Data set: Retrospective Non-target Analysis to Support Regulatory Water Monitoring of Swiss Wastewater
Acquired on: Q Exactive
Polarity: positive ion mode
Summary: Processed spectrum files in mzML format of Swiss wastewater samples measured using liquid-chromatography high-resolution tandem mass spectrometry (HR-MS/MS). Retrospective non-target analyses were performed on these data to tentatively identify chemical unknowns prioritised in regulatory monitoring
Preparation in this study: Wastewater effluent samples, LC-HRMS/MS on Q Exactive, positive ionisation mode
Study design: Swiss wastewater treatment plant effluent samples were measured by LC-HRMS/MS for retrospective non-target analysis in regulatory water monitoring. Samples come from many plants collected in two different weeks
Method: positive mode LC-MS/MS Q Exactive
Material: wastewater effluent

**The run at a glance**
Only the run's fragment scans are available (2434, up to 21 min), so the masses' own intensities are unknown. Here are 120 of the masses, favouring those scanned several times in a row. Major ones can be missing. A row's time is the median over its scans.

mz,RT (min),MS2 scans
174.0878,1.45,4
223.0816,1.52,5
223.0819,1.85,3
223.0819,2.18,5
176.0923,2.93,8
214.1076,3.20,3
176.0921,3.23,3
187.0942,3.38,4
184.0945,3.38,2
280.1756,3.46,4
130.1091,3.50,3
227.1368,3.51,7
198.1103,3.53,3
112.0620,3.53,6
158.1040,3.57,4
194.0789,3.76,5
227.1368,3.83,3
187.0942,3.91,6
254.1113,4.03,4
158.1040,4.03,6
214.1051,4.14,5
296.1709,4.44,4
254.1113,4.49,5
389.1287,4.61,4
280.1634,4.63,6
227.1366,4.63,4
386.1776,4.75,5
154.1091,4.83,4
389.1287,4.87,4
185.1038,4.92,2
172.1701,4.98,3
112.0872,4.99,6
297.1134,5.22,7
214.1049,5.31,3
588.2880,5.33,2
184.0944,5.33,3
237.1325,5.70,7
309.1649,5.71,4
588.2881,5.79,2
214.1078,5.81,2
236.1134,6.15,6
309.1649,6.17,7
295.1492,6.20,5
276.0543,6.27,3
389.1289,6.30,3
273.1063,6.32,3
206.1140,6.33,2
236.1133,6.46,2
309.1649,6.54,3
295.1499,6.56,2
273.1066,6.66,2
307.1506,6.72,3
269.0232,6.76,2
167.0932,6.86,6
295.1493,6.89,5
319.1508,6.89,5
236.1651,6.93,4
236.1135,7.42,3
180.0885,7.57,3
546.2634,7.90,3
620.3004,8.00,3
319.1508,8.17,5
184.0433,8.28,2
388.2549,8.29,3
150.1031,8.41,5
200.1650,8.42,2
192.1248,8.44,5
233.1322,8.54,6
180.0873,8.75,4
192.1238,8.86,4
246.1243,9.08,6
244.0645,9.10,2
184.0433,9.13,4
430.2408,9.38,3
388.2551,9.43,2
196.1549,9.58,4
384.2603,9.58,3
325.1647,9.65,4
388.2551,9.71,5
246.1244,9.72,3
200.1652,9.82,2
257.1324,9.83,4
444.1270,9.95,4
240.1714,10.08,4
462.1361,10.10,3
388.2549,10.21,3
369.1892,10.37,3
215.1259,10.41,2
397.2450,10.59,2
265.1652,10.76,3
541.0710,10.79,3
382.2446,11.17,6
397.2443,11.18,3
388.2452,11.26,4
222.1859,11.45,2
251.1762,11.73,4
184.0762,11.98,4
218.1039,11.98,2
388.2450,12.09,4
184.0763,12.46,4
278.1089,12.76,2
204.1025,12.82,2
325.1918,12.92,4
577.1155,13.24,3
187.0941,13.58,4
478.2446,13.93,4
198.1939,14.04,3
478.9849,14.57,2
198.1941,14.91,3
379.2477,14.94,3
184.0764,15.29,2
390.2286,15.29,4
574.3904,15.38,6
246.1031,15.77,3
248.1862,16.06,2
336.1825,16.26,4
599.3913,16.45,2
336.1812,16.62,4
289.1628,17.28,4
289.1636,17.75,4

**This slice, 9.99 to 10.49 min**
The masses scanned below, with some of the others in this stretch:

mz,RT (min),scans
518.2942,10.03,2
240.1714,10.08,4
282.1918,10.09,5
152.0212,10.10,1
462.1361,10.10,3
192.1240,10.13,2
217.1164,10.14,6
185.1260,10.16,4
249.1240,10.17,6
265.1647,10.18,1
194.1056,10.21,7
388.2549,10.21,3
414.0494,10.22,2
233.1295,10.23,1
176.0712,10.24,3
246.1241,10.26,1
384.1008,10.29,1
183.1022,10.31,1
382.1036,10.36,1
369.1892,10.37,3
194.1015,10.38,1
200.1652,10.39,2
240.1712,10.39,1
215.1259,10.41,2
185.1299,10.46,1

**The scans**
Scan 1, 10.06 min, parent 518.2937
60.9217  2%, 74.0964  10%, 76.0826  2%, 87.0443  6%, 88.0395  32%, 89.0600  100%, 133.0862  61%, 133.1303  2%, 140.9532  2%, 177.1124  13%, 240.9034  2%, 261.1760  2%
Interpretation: Low-mass fragments fit 133.0862 C6H13O3+, 89.0600 C4H9O2+, 88.0395 C3H6NO2+, 87.0443 C4H7O2+, 74.0964 C4H12N+.

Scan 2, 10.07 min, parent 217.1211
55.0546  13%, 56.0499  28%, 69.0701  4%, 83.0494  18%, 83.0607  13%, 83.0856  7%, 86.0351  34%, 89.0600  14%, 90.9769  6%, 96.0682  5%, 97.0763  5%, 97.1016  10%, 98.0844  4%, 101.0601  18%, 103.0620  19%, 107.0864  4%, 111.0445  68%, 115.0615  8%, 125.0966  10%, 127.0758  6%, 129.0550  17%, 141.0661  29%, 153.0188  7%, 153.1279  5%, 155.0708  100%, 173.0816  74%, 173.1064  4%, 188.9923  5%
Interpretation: Low-mass fragments fit 127.0758 C7H11O2+, 125.0966 C8H13O+, 111.0445 C6H7O2+, 101.0601 C5H9O2+, 97.1016 C7H13+, 89.0600 C4H9O2+, 83.0856 C6H11+, 83.0607 C4H7N2+, 83.0494 C5H7O+, 56.0499 C3H6N+, 55.0546 C4H7+.

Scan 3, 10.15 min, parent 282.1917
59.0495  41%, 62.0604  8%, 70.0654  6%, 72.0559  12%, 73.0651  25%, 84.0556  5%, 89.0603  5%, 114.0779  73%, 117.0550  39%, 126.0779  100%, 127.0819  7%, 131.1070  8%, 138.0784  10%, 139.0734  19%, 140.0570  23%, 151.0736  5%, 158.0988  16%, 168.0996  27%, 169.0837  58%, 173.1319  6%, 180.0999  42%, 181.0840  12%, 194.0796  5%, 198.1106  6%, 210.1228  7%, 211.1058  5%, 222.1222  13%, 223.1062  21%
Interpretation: Low-mass fragments fit 131.1070 C7H15O2+, 84.0556 C3H6N3+, 73.0651 C4H9O+, 72.0559 C2H6N3+, 70.0654 C4H8N+, 62.0604 C2H8NO+, 59.0495 C3H7O+.

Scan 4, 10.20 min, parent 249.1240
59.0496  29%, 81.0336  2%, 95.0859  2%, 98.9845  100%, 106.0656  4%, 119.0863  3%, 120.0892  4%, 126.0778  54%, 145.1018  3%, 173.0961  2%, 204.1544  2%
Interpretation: Tentative composition C13H17N2O3+. The call may need more than this one scan. Much of the strong signal is not assigned to this ion.

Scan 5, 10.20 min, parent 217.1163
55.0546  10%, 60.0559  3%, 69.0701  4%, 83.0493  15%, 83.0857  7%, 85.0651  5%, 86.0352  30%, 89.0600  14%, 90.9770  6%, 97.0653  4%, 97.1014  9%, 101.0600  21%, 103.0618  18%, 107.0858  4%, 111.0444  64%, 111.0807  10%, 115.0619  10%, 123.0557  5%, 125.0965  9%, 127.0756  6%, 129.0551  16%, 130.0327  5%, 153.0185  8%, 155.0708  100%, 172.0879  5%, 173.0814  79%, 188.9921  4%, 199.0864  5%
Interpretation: Low-mass fragments fit 89.0600 C4H9O2+.

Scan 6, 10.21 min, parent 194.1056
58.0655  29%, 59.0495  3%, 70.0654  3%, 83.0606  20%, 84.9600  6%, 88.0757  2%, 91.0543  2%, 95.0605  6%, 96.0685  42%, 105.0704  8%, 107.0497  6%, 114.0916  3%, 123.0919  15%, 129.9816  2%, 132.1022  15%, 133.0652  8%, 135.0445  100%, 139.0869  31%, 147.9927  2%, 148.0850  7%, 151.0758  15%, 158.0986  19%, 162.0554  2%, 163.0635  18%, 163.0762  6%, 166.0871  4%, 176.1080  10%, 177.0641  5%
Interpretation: Losses from the precursor: CH5N to 163.0635. Low-mass fragments fit 151.0758 C9H11O2+, 139.0869 C7H11N2O+, 123.0919 C7H11N2+, 95.0605 C5H7N2+, 83.0606 C4H7N2+, 58.0655 C3H8N+.

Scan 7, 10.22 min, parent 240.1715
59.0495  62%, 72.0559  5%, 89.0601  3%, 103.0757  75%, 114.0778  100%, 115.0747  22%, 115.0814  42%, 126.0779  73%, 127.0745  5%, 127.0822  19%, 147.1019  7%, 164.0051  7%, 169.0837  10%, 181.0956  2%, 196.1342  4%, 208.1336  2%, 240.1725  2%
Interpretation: The ion is C12H22N3O2+. This scan alone may not settle the call.

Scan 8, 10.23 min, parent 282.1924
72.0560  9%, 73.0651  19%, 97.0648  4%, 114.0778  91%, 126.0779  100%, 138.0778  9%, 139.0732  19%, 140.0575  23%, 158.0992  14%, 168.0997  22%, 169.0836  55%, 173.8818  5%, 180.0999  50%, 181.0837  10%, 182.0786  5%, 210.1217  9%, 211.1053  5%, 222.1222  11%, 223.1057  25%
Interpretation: Low-mass fragments fit 138.0778 C5H8N5+, 73.0651 C4H9O+, 72.0560 C2H6N3+.

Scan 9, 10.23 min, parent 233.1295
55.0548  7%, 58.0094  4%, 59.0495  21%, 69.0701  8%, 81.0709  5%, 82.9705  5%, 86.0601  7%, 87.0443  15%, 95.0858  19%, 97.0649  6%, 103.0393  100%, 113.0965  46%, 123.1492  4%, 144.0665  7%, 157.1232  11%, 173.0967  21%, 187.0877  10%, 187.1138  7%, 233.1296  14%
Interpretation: Tentative composition C13H17N2O2+. This scan alone may not settle the call. Estimated probability 0.72.
Assigned peaks: 233.1296 C13H17N2O2+ (precursor) | 187.0877 C11H11N2O+ | 173.0967 C12H13O+ | 113.0965 C7H13O+ | 97.0649 C6H9O+ | 95.0858 C7H11+ | 87.0443 C4H7O2+ | 86.0601 C4H8NO+ | 81.0709 C6H9+ | 69.0701 C5H9+ | 59.0495 C3H7O+ | 55.0548 C4H7+

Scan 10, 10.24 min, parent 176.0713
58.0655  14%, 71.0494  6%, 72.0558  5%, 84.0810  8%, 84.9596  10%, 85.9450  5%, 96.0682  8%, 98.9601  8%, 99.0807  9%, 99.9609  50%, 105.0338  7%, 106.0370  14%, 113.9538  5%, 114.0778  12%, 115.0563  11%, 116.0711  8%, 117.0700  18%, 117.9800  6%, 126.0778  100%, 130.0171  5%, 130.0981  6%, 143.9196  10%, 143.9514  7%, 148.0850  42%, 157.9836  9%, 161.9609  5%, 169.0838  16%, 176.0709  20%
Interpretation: Tentative composition C10H10NO2+. The call may need more than this one scan. Much of the strong signal is not assigned to this ion.

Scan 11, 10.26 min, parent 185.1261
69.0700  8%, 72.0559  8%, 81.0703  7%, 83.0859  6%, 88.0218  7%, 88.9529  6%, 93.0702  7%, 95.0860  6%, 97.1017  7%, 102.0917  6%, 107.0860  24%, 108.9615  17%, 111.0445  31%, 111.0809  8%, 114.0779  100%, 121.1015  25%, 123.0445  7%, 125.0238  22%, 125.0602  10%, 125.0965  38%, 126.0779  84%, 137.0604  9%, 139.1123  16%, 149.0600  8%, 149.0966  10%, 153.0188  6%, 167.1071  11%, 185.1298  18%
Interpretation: Low-mass fragments fit 102.0917 C5H12NO+.

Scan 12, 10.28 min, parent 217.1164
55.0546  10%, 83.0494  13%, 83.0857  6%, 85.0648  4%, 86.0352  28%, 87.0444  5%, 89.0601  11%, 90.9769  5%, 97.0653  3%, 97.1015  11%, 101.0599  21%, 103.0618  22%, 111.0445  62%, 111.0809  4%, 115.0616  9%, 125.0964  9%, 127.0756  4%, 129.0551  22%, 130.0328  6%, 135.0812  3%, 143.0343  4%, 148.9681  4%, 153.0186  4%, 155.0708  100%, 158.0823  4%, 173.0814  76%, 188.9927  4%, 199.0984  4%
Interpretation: Low-mass fragments fit 89.0601 C4H9O2+.

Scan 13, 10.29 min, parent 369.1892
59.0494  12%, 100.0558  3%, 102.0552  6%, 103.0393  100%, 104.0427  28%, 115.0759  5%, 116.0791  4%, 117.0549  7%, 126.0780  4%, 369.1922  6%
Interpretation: Tentative composition C17H30NaO7+. The call may need more than this one scan. Estimated probability 0.61.
Assigned peaks: 369.1922 C17H30NaO7+ (precursor) | 117.0549 C5H9O3+ | 115.0759 C6H11O2+ | 103.0393 C4H7O3+ | 59.0494 C3H7O+

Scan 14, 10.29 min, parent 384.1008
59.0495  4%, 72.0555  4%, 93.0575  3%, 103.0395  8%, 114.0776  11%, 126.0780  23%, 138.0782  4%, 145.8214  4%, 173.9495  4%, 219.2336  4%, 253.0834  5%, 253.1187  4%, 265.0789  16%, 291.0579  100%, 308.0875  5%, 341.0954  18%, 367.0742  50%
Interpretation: Losses from the precursor: NH3 to 367.0742, HNCO to 341.0954. Low-mass fragments fit 103.0395 C4H7O3+.

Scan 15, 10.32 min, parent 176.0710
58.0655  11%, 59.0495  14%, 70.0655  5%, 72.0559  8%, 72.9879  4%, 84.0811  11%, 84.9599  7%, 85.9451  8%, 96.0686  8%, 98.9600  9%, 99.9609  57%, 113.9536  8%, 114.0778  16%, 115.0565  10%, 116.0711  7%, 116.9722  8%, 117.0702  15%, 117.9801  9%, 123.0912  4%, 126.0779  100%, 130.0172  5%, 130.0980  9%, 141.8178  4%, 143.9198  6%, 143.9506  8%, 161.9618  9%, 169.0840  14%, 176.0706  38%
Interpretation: Tentative composition C10H10NO2+. The call may need more than this one scan. Much of the strong signal is not assigned to this ion.

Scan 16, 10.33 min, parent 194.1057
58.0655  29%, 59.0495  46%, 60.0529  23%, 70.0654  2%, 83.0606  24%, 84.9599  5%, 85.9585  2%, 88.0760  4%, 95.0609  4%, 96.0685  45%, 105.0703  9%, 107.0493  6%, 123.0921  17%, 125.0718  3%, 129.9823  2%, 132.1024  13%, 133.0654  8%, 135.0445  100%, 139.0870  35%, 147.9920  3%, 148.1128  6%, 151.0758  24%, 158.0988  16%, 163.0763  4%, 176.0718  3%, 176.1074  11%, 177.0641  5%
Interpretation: Low-mass fragments fit 151.0758 C9H11O2+, 148.1128 C10H14N+, 139.0870 C7H11N2O+, 123.0921 C7H11N2+, 83.0606 C4H7N2+, 59.0495 C3H7O+, 58.0655 C3H8N+.

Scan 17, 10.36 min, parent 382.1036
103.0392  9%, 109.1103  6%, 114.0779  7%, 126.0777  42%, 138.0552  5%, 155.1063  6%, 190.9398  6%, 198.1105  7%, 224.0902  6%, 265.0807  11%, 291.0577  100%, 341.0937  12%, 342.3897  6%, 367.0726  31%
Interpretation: Low-mass fragments fit 138.0552 C7H8NO2+, 103.0392 C4H7O3+.

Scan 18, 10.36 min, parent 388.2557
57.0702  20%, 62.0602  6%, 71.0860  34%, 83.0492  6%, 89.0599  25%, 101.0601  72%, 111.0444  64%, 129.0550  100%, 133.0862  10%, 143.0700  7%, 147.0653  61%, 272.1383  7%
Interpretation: Reads as magnesium adduct ion (MgC18H38NO6+). Estimated probability 0.58.

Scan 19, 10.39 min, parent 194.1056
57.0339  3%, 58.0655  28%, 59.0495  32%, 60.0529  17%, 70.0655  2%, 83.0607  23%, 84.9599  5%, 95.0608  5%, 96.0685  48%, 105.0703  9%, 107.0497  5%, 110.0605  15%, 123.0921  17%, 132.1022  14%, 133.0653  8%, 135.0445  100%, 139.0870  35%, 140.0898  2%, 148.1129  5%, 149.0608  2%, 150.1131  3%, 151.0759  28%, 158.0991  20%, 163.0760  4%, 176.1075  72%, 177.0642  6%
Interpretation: Low-mass fragments fit 151.0759 C9H11O2+, 148.1129 C10H14N+, 139.0870 C7H11N2O+, 123.0921 C7H11N2+, 95.0608 C5H7N2+, 83.0607 C4H7N2+, 59.0495 C3H7O+, 58.0655 C3H8N+.

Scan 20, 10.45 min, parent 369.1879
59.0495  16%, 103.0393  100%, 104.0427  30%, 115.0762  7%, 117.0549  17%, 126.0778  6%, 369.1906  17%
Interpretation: Low-mass fragments fit 117.0549 C5H9O3+, 103.0393 C4H7O3+, 59.0495 C3H7O+. Ranked ion formulas (unconfirmed): C14H29N2O9+ 0.48.

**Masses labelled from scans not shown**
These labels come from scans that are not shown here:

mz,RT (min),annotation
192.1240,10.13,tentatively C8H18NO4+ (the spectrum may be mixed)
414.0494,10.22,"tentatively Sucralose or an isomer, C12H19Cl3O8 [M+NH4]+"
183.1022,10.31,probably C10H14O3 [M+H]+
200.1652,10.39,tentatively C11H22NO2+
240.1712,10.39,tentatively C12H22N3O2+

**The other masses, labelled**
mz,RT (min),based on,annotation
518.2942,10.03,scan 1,not assigned
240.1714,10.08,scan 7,probably C12H22N3O2+
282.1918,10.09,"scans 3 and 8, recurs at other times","not assigned (perhaps background, or a peak's tail)"
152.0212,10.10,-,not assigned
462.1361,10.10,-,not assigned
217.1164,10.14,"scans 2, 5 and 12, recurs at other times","not assigned (perhaps background, or a peak's tail)"
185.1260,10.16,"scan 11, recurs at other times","not assigned (perhaps background, or a peak's tail)"
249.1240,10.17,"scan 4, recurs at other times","tentatively C13H17N2O3+ (the spectrum may be mixed) (perhaps background, or a peak's tail)"
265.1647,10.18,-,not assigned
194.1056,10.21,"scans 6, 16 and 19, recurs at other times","not assigned (perhaps background, or a peak's tail)"
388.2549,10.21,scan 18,probably a magnesium adduct ion
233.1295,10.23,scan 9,tentatively C13H17N2O2+
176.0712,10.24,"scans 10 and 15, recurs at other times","tentatively C10H10NO2+ (the spectrum may be mixed) (perhaps background, or a peak's tail)"
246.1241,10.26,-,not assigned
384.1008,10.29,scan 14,not assigned
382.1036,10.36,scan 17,not assigned
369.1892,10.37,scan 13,tentatively C17H30NaO7+
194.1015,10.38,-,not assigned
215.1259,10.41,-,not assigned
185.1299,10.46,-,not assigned